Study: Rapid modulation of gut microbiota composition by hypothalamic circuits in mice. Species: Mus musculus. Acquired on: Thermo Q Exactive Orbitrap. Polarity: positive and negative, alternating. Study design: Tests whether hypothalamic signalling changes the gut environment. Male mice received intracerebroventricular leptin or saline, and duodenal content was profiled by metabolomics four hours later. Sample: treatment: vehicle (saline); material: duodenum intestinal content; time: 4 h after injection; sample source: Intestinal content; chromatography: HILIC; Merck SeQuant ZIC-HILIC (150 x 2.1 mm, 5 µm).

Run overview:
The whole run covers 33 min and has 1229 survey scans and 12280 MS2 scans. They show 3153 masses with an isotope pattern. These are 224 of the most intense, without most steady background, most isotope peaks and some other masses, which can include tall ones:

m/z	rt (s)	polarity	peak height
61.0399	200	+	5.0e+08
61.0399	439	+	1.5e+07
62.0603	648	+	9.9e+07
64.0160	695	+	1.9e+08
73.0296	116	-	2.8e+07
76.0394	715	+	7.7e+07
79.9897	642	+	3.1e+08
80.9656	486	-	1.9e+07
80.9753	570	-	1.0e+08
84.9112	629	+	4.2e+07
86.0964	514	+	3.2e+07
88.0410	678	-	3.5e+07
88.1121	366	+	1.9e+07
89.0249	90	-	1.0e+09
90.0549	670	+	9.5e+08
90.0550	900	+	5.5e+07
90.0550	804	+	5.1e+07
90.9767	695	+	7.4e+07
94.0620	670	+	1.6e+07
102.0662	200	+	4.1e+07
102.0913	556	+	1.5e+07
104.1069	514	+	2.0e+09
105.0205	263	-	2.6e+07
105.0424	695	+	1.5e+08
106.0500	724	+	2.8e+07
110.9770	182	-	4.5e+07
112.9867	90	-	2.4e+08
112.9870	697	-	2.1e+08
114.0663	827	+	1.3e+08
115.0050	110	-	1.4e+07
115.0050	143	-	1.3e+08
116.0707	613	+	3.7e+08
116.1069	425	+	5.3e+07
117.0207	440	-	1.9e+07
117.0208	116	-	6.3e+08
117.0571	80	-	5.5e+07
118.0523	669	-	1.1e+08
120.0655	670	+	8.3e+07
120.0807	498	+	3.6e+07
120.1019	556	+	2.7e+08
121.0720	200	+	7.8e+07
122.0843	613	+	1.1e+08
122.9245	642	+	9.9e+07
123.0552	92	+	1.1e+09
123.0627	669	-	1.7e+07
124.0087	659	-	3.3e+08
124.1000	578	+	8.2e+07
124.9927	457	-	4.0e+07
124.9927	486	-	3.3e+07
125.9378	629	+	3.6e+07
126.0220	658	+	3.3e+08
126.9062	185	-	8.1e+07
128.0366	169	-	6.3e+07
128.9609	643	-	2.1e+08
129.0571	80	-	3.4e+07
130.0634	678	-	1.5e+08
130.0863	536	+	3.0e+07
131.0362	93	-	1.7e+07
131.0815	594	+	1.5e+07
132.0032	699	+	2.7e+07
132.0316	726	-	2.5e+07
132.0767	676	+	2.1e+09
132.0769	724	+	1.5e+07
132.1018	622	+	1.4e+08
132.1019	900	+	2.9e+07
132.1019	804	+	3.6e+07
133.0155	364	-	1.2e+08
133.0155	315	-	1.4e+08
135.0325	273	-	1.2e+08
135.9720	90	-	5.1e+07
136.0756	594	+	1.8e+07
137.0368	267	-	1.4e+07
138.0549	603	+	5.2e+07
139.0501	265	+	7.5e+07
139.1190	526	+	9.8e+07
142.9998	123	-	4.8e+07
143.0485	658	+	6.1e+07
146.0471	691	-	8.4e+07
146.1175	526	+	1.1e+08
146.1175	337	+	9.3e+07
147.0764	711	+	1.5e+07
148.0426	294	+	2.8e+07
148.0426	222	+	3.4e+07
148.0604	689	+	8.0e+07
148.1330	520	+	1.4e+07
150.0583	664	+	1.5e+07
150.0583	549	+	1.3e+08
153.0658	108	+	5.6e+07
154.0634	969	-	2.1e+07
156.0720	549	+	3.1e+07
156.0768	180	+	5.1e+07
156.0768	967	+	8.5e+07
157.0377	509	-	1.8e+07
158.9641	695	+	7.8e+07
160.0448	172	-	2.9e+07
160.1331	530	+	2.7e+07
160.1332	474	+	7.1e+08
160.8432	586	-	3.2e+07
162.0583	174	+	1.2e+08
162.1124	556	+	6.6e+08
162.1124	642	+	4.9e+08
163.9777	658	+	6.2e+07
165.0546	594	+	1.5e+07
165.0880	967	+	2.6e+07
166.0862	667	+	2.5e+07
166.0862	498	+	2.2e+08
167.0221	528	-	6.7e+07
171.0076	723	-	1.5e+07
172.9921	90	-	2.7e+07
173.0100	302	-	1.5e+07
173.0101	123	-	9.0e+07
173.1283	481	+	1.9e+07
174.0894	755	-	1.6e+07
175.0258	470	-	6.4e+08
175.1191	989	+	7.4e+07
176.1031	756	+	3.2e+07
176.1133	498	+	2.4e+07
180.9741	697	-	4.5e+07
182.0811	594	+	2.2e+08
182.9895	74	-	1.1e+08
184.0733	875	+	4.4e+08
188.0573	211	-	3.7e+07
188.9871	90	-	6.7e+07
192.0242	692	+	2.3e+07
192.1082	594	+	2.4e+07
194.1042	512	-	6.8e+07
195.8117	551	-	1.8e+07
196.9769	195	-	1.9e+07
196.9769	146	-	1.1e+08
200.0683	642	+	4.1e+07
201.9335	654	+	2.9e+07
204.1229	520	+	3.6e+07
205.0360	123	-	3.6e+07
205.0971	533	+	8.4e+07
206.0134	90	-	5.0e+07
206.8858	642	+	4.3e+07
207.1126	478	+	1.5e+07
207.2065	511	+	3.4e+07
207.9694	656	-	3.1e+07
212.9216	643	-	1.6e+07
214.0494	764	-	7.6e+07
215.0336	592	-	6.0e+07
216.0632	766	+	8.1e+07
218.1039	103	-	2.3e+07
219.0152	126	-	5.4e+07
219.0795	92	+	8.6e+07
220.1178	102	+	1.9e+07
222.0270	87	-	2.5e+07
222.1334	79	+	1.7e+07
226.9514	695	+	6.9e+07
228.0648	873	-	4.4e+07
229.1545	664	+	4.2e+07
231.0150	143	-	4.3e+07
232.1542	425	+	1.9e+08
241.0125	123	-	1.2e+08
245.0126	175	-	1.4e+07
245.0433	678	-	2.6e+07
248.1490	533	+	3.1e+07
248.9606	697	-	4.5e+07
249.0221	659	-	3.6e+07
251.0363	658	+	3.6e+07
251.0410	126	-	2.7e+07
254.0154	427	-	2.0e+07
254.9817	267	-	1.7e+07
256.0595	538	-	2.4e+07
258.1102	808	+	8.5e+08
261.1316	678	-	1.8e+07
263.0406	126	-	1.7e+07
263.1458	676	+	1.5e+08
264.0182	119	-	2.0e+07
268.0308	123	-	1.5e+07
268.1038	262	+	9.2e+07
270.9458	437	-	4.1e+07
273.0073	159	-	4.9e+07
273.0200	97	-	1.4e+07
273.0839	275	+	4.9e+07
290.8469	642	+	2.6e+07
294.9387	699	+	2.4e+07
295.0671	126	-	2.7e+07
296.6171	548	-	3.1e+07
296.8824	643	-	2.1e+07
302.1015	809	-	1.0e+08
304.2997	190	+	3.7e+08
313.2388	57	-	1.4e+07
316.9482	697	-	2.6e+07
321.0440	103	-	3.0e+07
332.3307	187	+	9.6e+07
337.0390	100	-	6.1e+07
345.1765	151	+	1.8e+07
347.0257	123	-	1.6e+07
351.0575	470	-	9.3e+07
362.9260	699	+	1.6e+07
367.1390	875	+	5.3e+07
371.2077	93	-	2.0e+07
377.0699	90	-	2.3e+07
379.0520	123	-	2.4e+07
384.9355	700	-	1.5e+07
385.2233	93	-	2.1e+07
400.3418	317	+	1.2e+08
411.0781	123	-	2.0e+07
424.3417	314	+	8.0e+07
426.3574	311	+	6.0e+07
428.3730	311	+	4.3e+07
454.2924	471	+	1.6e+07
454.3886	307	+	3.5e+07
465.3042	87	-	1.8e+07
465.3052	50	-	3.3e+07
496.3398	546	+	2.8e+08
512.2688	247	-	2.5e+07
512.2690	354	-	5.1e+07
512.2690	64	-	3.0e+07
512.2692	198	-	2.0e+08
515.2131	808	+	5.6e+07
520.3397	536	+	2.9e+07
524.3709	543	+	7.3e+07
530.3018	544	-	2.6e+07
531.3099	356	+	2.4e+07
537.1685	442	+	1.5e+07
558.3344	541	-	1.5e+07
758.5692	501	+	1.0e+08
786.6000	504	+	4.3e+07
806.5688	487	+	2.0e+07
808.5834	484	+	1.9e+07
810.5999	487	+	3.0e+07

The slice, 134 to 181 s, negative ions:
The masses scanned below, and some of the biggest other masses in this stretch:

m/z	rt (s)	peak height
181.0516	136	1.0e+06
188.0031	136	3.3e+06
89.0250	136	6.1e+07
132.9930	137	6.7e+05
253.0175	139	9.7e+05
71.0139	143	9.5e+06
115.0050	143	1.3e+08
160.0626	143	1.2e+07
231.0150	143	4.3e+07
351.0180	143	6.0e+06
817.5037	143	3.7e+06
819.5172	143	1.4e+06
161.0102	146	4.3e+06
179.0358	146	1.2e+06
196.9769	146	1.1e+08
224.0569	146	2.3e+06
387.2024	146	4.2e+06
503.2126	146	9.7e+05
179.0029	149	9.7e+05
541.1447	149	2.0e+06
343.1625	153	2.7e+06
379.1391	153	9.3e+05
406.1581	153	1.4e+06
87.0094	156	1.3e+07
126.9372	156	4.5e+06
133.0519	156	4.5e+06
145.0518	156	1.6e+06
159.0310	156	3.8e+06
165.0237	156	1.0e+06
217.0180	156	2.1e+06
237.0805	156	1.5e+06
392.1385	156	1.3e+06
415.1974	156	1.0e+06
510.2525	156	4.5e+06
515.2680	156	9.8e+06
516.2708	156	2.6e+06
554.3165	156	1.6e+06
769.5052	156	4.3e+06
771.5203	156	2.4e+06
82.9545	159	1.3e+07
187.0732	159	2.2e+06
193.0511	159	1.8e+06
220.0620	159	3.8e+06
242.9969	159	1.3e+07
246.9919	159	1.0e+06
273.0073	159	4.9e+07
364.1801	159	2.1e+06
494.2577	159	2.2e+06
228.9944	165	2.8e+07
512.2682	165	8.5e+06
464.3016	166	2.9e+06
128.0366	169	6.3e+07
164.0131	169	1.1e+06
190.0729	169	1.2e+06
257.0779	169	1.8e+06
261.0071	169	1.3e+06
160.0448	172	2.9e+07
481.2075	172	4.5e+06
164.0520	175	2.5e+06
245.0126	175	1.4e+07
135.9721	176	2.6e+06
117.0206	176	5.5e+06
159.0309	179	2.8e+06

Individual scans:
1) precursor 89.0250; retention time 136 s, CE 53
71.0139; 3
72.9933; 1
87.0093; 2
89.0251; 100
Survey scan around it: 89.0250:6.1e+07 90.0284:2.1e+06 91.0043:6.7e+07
C3H5O3-; most likely C3H6O3 as [M-H]-. No structure assigned.
Structure candidates for C3H6O3 [M-H]-, most likely first:
- Lactic acid, CC(O)C(=O)O (0.24)
- 1,1-dihydroxypropan-2-one, CC(=O)C(O)O (0.08)
- Dihydroxyacetone, O=C(CO)CO (0.06)
- prop-2-ene-1,1,2-triol, C=C(O)C(O)O (0.05)
- 3,3-dihydroxypropanal, O=CCC(O)O (0.04)
- something else (0.53)
Annotated peaks:
- 71.0139 = C3H3O2- (loss of H2O)
- 72.9933 = C2HO3- (loss of CH4)
- 89.0251 = C3H5O3- precursor

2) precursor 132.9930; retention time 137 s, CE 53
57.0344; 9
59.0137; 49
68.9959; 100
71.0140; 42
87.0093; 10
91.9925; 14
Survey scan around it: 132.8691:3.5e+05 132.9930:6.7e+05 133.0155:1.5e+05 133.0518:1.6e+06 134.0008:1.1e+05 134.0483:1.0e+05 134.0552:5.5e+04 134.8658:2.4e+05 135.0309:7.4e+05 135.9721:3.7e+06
Low-mass fragments fit 71.0140 C3H3O2-, 59.0137 C2H3O2-. Formula: undetermined. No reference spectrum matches. The spectrum may be mixed.

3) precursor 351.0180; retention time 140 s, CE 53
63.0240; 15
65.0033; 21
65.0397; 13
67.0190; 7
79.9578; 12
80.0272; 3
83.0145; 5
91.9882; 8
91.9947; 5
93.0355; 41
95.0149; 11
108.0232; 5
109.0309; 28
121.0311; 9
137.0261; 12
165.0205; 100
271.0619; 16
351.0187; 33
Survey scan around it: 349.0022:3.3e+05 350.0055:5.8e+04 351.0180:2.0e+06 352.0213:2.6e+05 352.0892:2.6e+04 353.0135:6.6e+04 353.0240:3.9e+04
C15H11O8S-; most likely C15H12O8S as [M-H]-. No structure assigned.
Annotated peaks:
- 63.0240 = C5H3-
- 65.0033 = C4HO-
- 65.0397 = C5H5-
- 67.0190 = C4H3O-
- 83.0145 = C4H3O2-
- 93.0355 = C6H5O-
- 95.0149 = C5H3O2-
- 165.0205 = C8H5O4- (loss of C7H6O4S)
- 271.0619 = C15H11O5- (loss of SO3)
- 351.0187 = C15H11O8S- precursor

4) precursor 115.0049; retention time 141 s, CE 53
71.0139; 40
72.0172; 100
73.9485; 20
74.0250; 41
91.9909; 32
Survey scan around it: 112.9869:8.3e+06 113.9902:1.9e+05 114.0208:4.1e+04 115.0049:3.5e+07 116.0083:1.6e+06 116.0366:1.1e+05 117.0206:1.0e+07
Low-mass fragments fit 71.0139 C3H3O2-. Formula: undetermined. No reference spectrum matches.

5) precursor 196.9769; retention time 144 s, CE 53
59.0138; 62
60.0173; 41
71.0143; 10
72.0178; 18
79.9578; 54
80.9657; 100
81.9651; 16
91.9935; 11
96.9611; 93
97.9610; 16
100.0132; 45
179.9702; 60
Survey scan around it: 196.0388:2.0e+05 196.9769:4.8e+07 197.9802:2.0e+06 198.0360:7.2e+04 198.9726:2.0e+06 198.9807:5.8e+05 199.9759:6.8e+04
Low-mass fragments fit 71.0143 C3H3O2-, 59.0138 C2H3O2-. Formula: undetermined. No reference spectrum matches.

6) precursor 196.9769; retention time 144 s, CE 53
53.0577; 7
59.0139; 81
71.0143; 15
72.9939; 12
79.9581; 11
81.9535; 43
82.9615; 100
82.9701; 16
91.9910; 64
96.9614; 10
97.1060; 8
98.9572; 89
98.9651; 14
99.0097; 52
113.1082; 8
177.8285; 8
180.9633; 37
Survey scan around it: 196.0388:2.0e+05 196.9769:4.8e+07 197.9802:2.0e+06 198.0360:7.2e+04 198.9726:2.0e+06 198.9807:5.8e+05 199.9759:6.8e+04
Low-mass fragments fit 71.0143 C3H3O2-, 59.0139 C2H3O2-. Formula: undetermined. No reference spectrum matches.

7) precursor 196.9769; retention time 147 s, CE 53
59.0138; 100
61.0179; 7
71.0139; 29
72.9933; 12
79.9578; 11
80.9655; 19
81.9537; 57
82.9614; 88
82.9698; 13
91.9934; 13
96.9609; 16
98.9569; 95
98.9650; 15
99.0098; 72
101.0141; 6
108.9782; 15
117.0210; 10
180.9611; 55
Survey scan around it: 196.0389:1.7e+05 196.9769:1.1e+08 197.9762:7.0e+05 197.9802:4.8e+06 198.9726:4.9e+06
Low-mass fragments fit 72.9933 C2HO3-, 71.0139 C3H3O2-, 59.0138 C2H3O2-. Formula: undetermined. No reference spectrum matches.

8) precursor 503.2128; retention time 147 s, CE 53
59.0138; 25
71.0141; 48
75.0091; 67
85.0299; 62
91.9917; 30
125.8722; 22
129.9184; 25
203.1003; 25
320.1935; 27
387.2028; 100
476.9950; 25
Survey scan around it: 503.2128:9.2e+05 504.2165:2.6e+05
Tentative composition C23H35O12-.
Annotated peaks:
- 59.0138 = C2H3O2-
- 71.0141 = C3H3O2-
- 75.0091 = C2H3O3-
- 85.0299 = C4H5O2-
- 387.2028 = C19H31O8- (loss of C4H4O4)

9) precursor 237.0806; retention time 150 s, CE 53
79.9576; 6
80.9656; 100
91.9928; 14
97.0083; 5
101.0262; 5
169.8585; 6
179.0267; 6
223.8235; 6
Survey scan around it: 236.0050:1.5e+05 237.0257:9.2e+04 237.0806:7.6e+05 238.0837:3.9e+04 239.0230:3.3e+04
C9H17O5S-; most likely C9H18O5S as [M-H]-. No structure assigned. This scan alone may not settle the call.
Annotated peaks:
- 80.9656 = HO3S- (loss of C9H16O2)

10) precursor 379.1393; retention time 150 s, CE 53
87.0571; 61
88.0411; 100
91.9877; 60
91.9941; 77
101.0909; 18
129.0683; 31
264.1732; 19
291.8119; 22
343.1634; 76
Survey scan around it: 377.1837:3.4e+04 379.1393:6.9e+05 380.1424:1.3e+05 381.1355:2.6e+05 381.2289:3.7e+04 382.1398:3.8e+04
[M+Cl]- of C14H24N4O6; a weak lead is CC(=O)NC(C)C(=O)NC(C)C(=O)NC(C)C(=O)NC(C)C(=O)O or something close to it. This ion alone may not settle the call.
Annotated peaks:
- 87.0571 = C3H7N2O-
- 88.0411 = C3H6NO2-
- 343.1634 = C14H23N4O6- (loss of HCl)

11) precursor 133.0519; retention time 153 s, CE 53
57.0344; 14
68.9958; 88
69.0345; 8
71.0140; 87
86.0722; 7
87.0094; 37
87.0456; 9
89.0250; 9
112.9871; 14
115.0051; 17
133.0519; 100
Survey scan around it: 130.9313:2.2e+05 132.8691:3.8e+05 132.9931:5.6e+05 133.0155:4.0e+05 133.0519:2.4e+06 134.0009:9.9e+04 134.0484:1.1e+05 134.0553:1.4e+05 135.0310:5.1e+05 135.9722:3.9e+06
Neutral losses: CH2O2 to 87.0456, C2H6O to 87.0094. Low-mass fragments fit 89.0250 C3H5O3-, 87.0456 C4H7O2-, 71.0140 C3H3O2-, 69.0345 C4H5O-, 57.0344 C3H5O-. Formula: undetermined. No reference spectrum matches.

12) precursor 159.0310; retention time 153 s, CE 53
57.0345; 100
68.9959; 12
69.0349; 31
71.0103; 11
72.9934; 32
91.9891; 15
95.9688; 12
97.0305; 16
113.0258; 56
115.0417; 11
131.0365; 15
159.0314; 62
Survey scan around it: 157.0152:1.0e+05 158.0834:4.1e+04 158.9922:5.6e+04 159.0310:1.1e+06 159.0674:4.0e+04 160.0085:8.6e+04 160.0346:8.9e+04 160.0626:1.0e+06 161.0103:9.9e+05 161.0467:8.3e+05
Neutral losses: CO to 131.0365, CO2 to 115.0417, CH2O2 to 113.0258. Low-mass fragments fit 72.9934 C2HO3-, 69.0349 C4H5O-, 57.0345 C3H5O-. Formula: undetermined. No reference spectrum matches.

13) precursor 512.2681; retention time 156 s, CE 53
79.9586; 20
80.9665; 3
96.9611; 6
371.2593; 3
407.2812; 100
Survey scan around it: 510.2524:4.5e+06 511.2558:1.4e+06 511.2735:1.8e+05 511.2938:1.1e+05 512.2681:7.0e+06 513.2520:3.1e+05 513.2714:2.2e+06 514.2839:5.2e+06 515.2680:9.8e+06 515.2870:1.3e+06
Tentative composition C26H42NO7S-. Likely class: Steroids and steroid derivatives.
Structure candidates for C26H43NO7S [M-H]-, most likely first:
- CC(CCC(=O)O)C1CCC2C3C(O)CC4CC(OC(=O)NS(C)=O)CCC4(C)C3CC(O)C12C (in silico) (0.13)
- something else (0.87)
Annotated peaks:
- 96.9611 = HO4S-
- 407.2812 = C24H39O5- (loss of C2H3NO2S)

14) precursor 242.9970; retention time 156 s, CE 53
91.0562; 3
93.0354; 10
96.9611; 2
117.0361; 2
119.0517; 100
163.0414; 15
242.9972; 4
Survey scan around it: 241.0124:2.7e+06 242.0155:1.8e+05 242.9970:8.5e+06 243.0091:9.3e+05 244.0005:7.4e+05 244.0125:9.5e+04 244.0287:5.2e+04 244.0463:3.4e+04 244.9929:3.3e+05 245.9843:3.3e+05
C9H7O6S-; most likely C9H8O6S as [M-H]-. No structure assigned.

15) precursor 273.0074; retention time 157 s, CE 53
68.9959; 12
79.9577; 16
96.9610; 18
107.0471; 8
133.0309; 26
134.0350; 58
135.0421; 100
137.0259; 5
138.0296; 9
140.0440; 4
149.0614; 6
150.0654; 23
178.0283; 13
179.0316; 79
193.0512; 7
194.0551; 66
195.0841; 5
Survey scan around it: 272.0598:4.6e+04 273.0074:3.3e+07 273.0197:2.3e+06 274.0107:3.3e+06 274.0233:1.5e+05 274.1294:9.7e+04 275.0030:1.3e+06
Tentative composition C10H9O7S-. Much of the strong signal is not assigned to this ion.

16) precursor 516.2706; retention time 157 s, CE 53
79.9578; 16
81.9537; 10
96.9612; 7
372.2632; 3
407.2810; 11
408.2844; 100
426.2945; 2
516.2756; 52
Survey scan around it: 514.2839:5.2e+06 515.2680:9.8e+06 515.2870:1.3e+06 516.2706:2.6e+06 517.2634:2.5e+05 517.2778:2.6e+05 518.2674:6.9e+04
Tentative composition C26H43O8S-. What was isolated is the M+1 isotope of that ion.

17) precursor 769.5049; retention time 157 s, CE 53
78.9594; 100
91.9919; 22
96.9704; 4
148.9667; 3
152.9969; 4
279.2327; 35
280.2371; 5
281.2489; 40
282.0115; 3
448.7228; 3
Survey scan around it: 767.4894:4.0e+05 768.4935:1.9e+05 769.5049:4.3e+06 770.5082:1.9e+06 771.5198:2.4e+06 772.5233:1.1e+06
The fragments point to phosphatidylglycerol (or its isomer BMP): PG 18:2_18:2, C42H75O10P, [M-H]-. Double-bond positions are not determined.
Annotated peaks:
- 78.9594 = O3P-
- 152.9969 = C3H6O5P-
- 279.2327 = C18H31O2-
- 281.2489 = C18H33O2-

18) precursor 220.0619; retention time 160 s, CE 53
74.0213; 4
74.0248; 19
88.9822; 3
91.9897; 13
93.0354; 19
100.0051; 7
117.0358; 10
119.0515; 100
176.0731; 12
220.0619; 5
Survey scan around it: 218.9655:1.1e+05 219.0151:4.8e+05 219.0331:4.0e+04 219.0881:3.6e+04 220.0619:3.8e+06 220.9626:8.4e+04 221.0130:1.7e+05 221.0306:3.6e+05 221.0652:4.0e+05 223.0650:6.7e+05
Neutral losses: CO2 to 176.0731. Low-mass fragments fit 74.0248 C2H4NO2-. Possible markers: 74.0248 (glycinate). Formula: undetermined. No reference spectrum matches.

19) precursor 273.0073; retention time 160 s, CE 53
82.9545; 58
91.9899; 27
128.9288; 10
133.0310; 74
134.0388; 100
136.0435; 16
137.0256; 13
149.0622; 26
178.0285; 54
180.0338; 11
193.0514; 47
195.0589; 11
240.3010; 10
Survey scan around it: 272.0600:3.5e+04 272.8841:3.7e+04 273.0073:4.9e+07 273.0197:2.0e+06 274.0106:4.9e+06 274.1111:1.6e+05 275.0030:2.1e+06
Composition C10H9O7S-; not identified further. This scan alone may not settle the call.

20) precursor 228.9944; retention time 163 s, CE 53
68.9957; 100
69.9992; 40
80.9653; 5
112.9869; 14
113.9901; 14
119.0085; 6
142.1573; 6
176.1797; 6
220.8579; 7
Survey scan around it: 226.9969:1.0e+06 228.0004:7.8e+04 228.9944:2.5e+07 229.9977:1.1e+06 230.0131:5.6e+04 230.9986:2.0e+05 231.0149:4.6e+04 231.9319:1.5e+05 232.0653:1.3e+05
Composition C4H3F6O4-; not identified further. Likely class: Organooxygen compounds. This scan alone may not settle the call.
Annotated peaks:
- 68.9957 = CF3- (loss of C3H3F3O4)

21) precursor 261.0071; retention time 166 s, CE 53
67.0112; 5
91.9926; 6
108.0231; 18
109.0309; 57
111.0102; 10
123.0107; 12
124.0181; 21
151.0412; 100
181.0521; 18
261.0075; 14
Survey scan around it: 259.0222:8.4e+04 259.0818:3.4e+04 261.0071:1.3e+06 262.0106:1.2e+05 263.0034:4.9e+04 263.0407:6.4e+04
Composition C9H9O7S-; not identified further. This ion alone may not settle the call.

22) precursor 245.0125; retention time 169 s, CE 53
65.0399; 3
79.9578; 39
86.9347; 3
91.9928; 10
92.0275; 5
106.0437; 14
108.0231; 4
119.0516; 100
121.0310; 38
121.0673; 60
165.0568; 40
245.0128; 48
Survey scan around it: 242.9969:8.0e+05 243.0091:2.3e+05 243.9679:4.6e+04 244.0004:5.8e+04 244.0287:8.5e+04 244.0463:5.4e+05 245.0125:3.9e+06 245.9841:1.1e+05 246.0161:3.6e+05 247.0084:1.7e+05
Composition C9H9O6S-; not identified further. This scan alone may not settle the call.

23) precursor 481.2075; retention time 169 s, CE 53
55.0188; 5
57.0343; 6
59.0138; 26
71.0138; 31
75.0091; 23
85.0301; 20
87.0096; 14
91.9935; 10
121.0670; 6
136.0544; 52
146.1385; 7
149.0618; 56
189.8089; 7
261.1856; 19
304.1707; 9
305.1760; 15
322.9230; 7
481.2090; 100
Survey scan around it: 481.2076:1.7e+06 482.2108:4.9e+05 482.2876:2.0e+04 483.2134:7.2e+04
C24H33O10-; most likely C24H34O10 as [M-H]-. No structure assigned.
Annotated peaks:
- 55.0188 = C3H3O-
- 57.0343 = C3H5O-
- 59.0138 = C2H3O2-
- 71.0138 = C3H3O2-
- 75.0091 = C2H3O3-
- 85.0301 = C4H5O2-
- 87.0096 = C3H3O3-
- 121.0670 = C8H9O-
- 149.0618 = C9H9O2-
- 261.1856 = C17H25O2-
- 305.1760 = C18H25O4- (loss of C6H8O6)
- 481.2090 = C24H33O10- precursor

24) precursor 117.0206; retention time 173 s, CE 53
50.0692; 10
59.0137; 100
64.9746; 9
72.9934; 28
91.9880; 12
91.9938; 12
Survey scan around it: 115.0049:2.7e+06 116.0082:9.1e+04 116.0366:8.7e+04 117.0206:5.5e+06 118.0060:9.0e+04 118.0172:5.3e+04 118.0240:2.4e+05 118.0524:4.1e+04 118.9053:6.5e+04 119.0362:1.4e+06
Low-mass fragments fit 72.9934 C2HO3-, 59.0137 C2H3O2-. Formula: undetermined. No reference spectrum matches.

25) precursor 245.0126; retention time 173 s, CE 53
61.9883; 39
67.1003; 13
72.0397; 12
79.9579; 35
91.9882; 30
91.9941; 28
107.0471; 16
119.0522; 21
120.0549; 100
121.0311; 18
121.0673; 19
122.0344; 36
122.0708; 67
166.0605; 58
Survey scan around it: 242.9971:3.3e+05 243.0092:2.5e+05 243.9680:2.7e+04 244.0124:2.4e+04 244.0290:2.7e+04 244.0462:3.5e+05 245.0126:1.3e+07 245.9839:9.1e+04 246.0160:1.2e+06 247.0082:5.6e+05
Tentative composition C9H9O6S-. Much of the strong signal is not assigned to this ion.

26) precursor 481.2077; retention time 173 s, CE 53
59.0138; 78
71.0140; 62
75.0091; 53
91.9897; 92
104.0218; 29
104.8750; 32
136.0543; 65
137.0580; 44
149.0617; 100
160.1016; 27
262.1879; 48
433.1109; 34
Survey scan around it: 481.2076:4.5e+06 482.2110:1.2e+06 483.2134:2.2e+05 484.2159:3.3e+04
Tentative composition C24H33O10-. This scan alone may not settle the call.
Annotated peaks:
- 59.0138 = C2H3O2-
- 71.0140 = C3H3O2-
- 75.0091 = C2H3O3-
- 149.0617 = C9H9O2-

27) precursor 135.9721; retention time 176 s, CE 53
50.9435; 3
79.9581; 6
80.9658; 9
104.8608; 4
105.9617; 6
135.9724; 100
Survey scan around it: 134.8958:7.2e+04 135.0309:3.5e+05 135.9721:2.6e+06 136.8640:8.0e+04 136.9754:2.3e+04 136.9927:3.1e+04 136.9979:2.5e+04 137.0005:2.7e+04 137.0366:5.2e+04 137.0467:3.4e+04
Likely inorganic or metal-containing ion.

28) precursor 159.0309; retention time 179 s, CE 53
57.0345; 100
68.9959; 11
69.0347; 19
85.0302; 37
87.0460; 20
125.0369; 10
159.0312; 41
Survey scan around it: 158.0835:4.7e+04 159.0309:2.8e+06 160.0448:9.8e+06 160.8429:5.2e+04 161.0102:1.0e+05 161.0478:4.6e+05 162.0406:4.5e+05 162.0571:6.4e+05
Neutral losses: C2H2O3 to 85.0302. Low-mass fragments fit 69.0347 C4H5O-, 57.0345 C3H5O-. Formula: undetermined. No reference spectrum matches.

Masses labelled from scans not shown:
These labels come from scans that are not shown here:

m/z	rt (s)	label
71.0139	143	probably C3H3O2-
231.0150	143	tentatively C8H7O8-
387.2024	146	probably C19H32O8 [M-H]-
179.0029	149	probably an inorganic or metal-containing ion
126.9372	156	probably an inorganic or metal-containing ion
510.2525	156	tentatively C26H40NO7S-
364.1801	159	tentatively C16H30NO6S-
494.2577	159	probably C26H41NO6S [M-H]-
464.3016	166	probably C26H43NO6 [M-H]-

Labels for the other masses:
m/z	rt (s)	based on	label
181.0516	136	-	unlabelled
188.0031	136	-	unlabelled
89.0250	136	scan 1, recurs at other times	probably C3H6O3 [M-H]- (perhaps background, or a peak's tail)
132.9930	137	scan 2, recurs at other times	unlabelled (perhaps background, or a peak's tail)
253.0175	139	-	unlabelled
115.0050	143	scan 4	unlabelled
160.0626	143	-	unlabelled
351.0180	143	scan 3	probably C15H12O8S [M-H]-
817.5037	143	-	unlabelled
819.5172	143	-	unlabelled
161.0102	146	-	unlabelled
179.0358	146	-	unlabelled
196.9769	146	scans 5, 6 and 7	unlabelled
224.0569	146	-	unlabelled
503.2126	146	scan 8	tentatively C23H35O12-
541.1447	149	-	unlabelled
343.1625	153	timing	probably [M-H]- of the molecule that gives 379.1391 (C14H24N4O6)
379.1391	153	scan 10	tentatively CC(=O)NC(C)C(=O)NC(C)C(=O)NC(C)C(=O)NC(C)C(=O)O or an isomer, C14H24N4O6 [M+Cl]-
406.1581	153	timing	probably [M+NO3]- of the molecule that gives 379.1391 (C14H24N4O6)
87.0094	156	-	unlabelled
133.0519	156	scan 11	unlabelled
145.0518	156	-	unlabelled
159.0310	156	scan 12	unlabelled
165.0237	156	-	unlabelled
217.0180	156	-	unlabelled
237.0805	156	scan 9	probably C9H18O5S [M-H]-
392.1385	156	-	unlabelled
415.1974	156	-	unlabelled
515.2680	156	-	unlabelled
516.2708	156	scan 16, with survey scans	probably an isotope peak of 515.2680
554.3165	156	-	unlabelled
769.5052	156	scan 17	PG 18:2_18:2 or its isomer BMP, C42H75O10P [M-H]-
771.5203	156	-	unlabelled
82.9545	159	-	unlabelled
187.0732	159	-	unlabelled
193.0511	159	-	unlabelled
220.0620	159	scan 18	unlabelled
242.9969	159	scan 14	probably C9H8O6S [M-H]-
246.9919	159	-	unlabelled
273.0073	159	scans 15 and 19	tentatively C10H9O7S- (the spectrum may be mixed)
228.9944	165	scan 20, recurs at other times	probably C4H3F6O4- (perhaps background, or a peak's tail)
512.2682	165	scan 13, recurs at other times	tentatively C26H42NO7S- (perhaps background, or a peak's tail)
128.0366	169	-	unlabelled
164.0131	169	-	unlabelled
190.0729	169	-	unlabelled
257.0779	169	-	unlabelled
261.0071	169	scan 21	probably C9H9O7S-
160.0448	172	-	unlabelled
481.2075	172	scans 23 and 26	probably C24H34O10 [M-H]-
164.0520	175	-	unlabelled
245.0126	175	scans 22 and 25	probably C9H9O6S-
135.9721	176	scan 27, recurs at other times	probably an inorganic or metal-containing ion (perhaps background, or a peak's tail)
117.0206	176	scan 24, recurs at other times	unlabelled (perhaps background, or a peak's tail)
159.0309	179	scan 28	unlabelled

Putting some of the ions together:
- At 153 s, 3 masses probably come from one molecule, tentatively CC(=O)NC(C)C(=O)NC(C)C(=O)NC(C)C(=O)NC(C)C(=O)O or an isomer (C14H24N4O6): 379.1391 [M+Cl]-, 343.1625 [M-H]- and 406.1581 [M+NO3]-.